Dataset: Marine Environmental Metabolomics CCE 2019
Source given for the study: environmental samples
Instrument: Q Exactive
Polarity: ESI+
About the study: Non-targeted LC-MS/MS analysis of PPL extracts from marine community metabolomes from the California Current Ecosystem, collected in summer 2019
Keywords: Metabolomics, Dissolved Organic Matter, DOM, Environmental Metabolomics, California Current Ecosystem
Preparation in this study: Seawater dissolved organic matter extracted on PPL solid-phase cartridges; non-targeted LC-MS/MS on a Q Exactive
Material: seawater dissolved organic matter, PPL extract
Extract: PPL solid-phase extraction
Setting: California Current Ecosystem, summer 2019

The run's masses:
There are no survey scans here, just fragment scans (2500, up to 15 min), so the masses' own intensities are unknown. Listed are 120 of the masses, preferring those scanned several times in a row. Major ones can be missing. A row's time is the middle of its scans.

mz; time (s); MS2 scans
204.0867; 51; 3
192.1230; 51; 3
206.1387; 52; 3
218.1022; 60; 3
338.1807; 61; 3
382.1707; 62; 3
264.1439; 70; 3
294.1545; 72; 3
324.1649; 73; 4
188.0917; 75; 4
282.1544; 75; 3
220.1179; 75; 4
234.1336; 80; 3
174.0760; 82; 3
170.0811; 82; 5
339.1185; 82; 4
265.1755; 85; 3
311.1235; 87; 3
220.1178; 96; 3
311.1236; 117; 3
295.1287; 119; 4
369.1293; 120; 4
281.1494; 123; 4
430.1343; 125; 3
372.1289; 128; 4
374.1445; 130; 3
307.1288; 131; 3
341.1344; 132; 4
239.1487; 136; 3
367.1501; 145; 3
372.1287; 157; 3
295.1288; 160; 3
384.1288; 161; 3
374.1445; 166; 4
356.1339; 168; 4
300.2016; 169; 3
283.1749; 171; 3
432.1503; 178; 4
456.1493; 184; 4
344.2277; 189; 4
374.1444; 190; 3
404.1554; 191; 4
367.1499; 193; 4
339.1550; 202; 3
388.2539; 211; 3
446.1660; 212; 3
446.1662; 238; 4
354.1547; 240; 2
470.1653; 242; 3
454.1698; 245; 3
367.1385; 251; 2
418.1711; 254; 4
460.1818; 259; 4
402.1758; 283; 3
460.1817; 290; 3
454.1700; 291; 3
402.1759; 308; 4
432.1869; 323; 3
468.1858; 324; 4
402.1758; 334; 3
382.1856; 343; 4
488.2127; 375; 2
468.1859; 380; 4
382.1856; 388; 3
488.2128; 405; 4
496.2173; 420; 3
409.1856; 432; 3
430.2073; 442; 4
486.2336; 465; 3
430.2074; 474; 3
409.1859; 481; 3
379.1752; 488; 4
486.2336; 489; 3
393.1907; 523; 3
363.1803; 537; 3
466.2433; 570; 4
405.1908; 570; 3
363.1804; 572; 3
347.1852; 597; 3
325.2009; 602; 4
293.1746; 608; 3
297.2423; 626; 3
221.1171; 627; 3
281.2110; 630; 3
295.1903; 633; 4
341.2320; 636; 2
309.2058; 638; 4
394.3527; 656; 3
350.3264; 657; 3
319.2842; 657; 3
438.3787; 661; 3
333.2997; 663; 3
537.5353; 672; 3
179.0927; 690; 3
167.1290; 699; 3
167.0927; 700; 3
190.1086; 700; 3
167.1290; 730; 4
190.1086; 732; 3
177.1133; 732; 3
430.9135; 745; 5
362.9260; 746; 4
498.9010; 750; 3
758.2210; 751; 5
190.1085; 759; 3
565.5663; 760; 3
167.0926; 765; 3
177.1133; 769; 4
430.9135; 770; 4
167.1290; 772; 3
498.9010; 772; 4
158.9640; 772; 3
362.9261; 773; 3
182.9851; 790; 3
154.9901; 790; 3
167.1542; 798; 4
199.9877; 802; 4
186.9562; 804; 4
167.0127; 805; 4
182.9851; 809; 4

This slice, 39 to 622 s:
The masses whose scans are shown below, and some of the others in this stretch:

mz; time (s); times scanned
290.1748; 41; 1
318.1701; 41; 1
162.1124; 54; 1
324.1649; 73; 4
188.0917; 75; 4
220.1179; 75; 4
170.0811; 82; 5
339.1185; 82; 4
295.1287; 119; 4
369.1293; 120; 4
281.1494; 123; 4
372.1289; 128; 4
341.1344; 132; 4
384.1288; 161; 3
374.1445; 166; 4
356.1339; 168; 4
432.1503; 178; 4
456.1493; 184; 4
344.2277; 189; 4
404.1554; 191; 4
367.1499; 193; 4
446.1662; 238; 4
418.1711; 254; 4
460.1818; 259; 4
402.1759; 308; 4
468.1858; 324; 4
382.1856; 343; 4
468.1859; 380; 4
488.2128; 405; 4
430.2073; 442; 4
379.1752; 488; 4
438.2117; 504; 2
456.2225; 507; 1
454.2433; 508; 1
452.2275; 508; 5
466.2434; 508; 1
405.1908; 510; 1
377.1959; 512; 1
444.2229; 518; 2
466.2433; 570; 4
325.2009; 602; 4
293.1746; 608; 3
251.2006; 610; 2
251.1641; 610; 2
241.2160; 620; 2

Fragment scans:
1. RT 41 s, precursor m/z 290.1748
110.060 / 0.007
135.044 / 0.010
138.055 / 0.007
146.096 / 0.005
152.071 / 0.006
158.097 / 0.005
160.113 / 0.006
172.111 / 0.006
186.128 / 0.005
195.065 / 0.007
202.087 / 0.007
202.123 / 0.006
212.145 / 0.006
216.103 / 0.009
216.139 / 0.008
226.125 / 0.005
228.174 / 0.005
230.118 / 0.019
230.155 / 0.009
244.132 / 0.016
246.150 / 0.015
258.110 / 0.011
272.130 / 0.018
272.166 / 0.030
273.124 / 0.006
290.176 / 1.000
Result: Composition C17H24NO3+; not identified further. Confidence 0.99.
Assigned peaks:
  110.060 C6H8NO+
  135.044 C8H7O2+
  138.055 C7H8NO2+
  146.096 C10H12N+
  152.071 C8H10NO2+
  158.097 C11H12N+
  160.113 C11H14N+
  186.128 C13H16N+
  202.087 C12H12NO2+
  202.123 C13H16NO+
  212.145 C15H18N+
  216.103 C13H14NO2+
  216.139 C14H18NO+
  230.118 C14H16NO2+
  230.155 C15H20NO+
  246.150 C15H20NO2+
  272.166 C17H22NO2+
  290.176 C17H24NO3+ precursor

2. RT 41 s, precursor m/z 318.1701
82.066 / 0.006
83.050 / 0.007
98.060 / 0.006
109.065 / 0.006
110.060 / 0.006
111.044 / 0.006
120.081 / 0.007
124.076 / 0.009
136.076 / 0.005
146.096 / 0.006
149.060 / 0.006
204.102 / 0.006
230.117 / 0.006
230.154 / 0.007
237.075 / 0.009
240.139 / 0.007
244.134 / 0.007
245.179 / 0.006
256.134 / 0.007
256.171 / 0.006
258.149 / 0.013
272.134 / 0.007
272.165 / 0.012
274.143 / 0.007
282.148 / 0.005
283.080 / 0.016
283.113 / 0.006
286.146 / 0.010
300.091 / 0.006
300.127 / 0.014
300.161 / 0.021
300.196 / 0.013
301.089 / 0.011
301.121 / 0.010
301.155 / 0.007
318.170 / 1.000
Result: Composition C18H24NO4+; not identified further. Confidence 0.91.
Assigned peaks:
  82.066 C5H8N+
  83.050 C5H7O+
  98.060 C5H8NO+
  109.065 C7H9O+
  110.060 C6H8NO+
  111.044 C6H7O2+
  120.081 C8H10N+
  124.076 C7H10NO+
  136.076 C8H10NO+
  146.096 C10H12N+
  149.060 C9H9O2+
  204.102 C12H14NO2+
  230.154 C15H20NO+
  240.139 C16H18NO+
  244.134 C15H18NO2+
  245.179 C16H23NO+•
  256.134 C16H18NO2+
  256.171 C17H22NO+
  258.149 C16H20NO2+
  272.165 C17H22NO2+
  300.161 C18H22NO3+
  318.170 C18H24NO4+ precursor

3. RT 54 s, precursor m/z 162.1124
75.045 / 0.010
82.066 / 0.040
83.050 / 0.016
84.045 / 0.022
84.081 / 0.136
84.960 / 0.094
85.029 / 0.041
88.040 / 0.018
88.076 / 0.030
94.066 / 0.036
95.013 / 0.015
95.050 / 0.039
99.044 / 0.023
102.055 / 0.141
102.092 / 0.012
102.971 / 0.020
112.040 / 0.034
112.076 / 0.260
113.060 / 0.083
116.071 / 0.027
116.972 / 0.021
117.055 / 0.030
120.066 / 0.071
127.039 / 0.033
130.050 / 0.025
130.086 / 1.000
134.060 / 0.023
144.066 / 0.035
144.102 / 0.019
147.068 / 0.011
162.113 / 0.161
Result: Composition C7H16NO3+; not identified further. Confidence 1.00.
Assigned peaks:
  82.066 C5H8N+
  84.081 C5H10N+
  85.029 C4H5O2+
  102.055 C4H8NO2+
  112.076 C6H10NO+
  113.060 C6H9O2+
  120.066 C4H10NO3+
  130.086 C6H12NO2+
  162.113 C7H16NO3+ precursor

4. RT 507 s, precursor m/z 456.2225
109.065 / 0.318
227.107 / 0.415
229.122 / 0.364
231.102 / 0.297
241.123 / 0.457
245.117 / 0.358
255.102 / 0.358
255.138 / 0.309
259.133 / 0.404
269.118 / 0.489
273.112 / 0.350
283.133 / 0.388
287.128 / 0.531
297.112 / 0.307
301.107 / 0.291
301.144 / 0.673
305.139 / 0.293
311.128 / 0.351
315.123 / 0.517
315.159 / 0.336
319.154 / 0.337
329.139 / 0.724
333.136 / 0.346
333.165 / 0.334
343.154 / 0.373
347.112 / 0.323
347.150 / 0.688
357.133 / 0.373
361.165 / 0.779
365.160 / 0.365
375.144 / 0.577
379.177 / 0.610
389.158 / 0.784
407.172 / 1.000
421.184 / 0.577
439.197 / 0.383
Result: C22H34NO9+; most likely C22H30O9 as [M+NH4]+. No structure assigned.

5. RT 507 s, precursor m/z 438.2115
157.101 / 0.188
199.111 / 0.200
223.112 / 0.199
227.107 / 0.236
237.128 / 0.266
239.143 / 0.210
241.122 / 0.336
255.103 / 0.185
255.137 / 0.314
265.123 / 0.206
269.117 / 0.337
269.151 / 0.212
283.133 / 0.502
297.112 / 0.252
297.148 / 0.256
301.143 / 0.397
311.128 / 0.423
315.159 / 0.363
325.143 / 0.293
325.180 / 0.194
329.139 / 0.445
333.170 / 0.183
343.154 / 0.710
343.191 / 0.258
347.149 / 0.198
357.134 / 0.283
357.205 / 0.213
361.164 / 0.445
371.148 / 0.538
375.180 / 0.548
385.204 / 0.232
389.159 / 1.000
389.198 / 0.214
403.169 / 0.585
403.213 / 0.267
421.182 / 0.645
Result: C22H32NO8+; most likely C22H28O8 as [M+NH4]+. No structure assigned.

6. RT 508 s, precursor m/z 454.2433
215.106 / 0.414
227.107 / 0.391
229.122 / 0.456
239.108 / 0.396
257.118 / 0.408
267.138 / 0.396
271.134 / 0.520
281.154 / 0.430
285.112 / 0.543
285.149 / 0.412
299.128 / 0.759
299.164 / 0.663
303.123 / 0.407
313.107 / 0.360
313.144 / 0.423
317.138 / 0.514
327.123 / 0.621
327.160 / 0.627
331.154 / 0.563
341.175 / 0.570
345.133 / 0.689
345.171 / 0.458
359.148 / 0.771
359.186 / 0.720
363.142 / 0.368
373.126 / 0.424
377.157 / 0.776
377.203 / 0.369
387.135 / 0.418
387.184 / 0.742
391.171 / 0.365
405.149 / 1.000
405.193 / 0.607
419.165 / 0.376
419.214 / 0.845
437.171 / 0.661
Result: C23H36NO8+; most likely C23H32O8 as [M+NH4]+. No structure assigned. Much of the strong signal is not assigned to this ion.

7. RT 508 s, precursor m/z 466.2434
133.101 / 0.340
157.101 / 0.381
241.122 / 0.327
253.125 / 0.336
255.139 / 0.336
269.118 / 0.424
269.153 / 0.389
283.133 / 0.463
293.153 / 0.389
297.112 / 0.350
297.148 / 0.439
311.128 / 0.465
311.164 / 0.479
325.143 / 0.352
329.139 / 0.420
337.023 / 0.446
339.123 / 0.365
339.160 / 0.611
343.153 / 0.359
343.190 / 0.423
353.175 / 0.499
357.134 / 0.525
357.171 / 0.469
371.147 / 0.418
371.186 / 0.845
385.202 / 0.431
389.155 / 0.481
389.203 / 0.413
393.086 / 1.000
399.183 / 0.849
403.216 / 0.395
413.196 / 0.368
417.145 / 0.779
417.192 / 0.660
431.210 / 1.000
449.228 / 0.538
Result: C24H36NO8+; most likely C24H32O8 as [M+NH4]+. No structure assigned.

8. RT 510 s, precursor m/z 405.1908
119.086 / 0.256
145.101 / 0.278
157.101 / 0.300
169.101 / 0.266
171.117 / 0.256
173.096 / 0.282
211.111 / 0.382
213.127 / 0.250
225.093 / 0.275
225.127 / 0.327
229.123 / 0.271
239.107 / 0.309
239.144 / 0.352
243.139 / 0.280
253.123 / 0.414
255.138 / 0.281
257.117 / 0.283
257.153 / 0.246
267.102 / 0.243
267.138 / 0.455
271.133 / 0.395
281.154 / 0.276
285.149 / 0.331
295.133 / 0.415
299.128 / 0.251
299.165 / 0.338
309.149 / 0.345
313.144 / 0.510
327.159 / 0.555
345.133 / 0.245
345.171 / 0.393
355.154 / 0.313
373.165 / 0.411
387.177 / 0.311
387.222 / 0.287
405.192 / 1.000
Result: Composition C22H29O7+; not identified further. Confidence 1.00.
Assigned peaks:
  119.086 C9H11+
  145.101 C11H13+
  157.101 C12H13+
  169.101 C13H13+
  171.117 C13H15+
  173.096 C12H13O+
  213.127 C15H17O+
  225.127 C16H17O+
  229.123 C15H17O2+
  239.107 C16H15O2+
  239.144 C17H19O+
  243.139 C16H19O2+
  253.123 C17H17O2+
  255.138 C17H19O2+
  267.138 C18H19O2+
  271.133 C17H19O3+
  281.154 C19H21O2+
  285.149 C18H21O3+
  295.133 C19H19O3+
  299.128 C18H19O4+
  299.165 C19H23O3+
  309.149 C20H21O3+
  313.144 C19H21O4+
  345.171 C20H25O5+
  373.165 C21H25O6+
  405.192 C22H29O7+ precursor

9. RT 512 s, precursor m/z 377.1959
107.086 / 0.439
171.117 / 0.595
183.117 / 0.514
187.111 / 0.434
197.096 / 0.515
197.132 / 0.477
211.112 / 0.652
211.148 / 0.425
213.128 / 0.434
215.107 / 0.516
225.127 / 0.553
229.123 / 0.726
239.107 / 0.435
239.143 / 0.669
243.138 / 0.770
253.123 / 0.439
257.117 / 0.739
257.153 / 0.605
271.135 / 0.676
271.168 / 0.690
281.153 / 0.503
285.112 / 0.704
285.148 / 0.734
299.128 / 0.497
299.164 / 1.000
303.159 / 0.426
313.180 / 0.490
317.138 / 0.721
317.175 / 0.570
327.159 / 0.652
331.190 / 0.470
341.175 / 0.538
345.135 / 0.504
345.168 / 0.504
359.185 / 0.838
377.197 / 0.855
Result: C21H29O6+; most likely C21H28O6 as [M+H]+. No structure assigned.

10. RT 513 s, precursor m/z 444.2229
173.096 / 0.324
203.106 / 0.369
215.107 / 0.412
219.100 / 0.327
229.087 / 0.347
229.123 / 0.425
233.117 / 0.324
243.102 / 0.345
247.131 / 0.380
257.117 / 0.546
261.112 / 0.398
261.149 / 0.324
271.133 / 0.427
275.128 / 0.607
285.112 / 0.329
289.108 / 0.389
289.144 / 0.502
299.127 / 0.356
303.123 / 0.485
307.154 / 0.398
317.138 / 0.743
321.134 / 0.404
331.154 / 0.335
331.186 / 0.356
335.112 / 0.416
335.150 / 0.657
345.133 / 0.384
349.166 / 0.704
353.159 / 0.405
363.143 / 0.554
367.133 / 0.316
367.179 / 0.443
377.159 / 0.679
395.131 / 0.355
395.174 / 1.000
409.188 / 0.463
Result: C21H34NO9+; most likely C21H30O9 as [M+NH4]+. No structure assigned.

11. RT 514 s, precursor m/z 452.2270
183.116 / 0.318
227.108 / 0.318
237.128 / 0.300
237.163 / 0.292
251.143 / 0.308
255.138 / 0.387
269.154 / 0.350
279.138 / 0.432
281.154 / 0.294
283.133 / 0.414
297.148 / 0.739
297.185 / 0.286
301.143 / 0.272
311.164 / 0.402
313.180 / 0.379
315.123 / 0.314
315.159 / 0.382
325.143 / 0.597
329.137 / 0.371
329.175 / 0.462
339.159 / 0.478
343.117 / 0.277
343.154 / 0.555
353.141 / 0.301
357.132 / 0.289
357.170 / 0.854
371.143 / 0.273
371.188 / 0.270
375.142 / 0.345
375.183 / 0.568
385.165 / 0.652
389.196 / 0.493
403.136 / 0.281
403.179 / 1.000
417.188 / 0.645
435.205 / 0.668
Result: C23H34NO8+; most likely C23H30O8 as [M+NH4]+. No structure assigned.

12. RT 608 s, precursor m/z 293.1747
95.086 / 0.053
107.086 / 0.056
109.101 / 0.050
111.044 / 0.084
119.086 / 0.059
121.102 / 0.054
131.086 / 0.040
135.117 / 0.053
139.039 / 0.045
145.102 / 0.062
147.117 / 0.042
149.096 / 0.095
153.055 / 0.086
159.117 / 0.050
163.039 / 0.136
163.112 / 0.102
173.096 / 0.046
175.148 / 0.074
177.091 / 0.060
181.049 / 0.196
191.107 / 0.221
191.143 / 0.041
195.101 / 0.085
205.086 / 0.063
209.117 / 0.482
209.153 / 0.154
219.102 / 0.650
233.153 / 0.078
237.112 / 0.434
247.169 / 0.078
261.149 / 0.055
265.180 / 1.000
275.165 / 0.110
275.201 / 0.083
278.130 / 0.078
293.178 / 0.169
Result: Composition C17H25O4+; not identified further. Confidence 0.99.
Assigned peaks:
  95.086 C7H11+
  107.086 C8H11+
  109.101 C8H13+
  111.044 C6H7O2+
  119.086 C9H11+
  121.102 C9H13+
  135.117 C10H15+
  139.039 C7H7O3+
  145.102 C11H13+
  147.117 C11H15+
  149.096 C10H13O+
  153.055 C8H9O3+
  159.117 C12H15+
  163.039 C9H7O3+
  163.112 C11H15O+
  173.096 C12H13O+
  175.148 C13H19+
  177.091 C11H13O2+
  181.049 C9H9O4+
  191.107 C12H15O2+
  195.101 C11H15O3+
  205.086 C12H13O3+
  209.117 C12H17O3+
  219.102 C13H15O3+
  237.112 C13H17O4+
  247.169 C16H23O2+
  261.149 C16H21O3+
  265.180 C16H25O3+
  275.165 C17H23O3+
  293.178 C17H25O4+ precursor

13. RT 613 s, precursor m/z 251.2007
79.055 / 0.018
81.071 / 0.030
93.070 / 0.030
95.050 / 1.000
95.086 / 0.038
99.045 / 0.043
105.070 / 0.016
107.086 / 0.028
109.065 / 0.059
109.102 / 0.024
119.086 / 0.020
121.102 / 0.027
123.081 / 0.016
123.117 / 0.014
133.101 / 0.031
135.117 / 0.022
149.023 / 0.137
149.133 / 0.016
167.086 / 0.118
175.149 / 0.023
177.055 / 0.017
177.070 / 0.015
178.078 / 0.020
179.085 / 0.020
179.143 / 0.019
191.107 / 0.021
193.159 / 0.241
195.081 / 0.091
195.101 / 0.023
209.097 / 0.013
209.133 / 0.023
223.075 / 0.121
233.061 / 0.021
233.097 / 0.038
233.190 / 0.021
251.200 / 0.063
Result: Composition C16H27O2+; not identified further. Confidence 0.99.
Assigned peaks:
  95.050 C6H7O+
  99.045 C5H7O2+
  109.065 C7H9O+
  193.159 C13H21O+
  251.200 C16H27O2+ precursor

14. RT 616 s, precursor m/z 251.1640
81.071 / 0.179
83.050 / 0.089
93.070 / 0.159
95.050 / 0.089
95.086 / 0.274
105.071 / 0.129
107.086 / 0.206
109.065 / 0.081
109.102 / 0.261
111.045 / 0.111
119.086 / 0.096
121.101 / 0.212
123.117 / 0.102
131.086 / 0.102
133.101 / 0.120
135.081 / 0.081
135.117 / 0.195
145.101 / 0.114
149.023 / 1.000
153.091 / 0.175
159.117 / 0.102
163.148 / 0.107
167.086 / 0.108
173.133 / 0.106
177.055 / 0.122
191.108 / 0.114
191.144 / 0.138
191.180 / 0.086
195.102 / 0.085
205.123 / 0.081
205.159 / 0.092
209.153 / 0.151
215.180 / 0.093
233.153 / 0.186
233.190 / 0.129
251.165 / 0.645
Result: Composition C15H23O3+; not identified further. A better scan would help confirm this. Confidence 0.98.
Assigned peaks:
  81.071 C6H9+
  83.050 C5H7O+
  93.070 C7H9+
  95.050 C6H7O+
  95.086 C7H11+
  105.071 C8H9+
  107.086 C8H11+
  109.065 C7H9O+
  109.102 C8H13+
  111.045 C6H7O2+
  119.086 C9H11+
  121.101 C9H13+
  123.117 C9H15+
  131.086 C10H11+
  133.101 C10H13+
  135.081 C9H11O+
  135.117 C10H15+
  145.101 C11H13+
  153.091 C9H13O2+
  159.117 C12H15+
  163.148 C12H19+
  167.086 C13H11+
  173.133 C13H17+
  191.108 C12H15O2+
  191.144 C13H19O+
  195.102 C11H15O3+
  205.123 C13H17O2+
  205.159 C14H21O+
  251.165 C15H23O3+ precursor

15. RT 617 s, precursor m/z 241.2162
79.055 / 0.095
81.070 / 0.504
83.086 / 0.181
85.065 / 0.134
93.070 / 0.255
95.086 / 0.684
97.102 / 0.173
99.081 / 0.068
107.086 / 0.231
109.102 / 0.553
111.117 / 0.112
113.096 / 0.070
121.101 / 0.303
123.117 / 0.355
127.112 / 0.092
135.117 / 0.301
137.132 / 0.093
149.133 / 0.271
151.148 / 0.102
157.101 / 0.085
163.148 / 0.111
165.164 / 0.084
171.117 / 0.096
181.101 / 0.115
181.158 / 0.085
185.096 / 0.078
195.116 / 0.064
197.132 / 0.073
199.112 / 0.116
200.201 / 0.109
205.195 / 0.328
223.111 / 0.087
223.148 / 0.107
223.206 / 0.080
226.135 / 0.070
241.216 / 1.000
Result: Composition C15H29O2+; not identified further. Confidence 1.00.
Assigned peaks:
  79.055 C6H7+
  81.070 C6H9+
  83.086 C6H11+
  85.065 C5H9O+
  93.070 C7H9+
  95.086 C7H11+
  97.102 C7H13+
  99.081 C6H11O+
  107.086 C8H11+
  109.102 C8H13+
  111.117 C8H15+
  113.096 C7H13O+
  121.101 C9H13+
  123.117 C9H15+
  127.112 C8H15O+
  137.132 C10H17+
  151.148 C11H19+
  163.148 C12H19+
  165.164 C12H21+
  181.158 C12H21O+
  205.195 C15H25+
  223.206 C15H27O+
  241.216 C15H29O2+ precursor

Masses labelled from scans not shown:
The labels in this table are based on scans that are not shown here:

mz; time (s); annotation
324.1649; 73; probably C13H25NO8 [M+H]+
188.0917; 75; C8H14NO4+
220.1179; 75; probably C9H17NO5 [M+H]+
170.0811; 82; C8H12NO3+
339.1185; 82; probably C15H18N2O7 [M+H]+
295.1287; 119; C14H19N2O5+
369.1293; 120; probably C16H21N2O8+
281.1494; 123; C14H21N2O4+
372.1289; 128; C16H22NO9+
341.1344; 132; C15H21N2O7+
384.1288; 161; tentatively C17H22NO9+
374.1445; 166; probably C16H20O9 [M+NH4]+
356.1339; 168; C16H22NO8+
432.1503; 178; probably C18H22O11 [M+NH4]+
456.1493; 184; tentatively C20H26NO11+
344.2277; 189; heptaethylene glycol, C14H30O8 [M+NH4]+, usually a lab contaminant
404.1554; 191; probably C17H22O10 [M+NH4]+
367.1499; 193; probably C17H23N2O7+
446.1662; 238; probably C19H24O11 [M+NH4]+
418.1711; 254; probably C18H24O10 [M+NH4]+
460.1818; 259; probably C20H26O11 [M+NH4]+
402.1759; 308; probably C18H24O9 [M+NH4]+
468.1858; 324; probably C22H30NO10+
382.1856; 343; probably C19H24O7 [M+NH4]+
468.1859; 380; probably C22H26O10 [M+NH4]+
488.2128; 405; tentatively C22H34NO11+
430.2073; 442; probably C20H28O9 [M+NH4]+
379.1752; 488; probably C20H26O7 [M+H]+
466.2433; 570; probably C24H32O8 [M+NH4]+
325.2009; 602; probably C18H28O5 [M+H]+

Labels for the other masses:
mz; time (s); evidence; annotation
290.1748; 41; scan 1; C17H24NO3+
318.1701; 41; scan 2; C18H24NO4+
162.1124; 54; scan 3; C7H16NO3+
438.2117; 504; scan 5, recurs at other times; probably C22H28O8 [M+NH4]+ (perhaps background, or a peak's tail)
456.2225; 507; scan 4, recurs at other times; probably C22H30O9 [M+NH4]+ (perhaps background, or a peak's tail)
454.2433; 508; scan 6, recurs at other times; probably C23H32O8 [M+NH4]+ (the spectrum may be mixed) (perhaps background, or a peak's tail)
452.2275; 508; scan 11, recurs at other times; probably C23H30O8 [M+NH4]+ (perhaps background, or a peak's tail)
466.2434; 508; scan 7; probably C24H32O8 [M+NH4]+
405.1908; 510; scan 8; C22H29O7+
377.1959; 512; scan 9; probably C21H28O6 [M+H]+
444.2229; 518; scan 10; probably C21H30O9 [M+NH4]+
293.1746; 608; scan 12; C17H25O4+
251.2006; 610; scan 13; C16H27O2+
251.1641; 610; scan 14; probably C15H23O3+
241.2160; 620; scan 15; C15H29O2+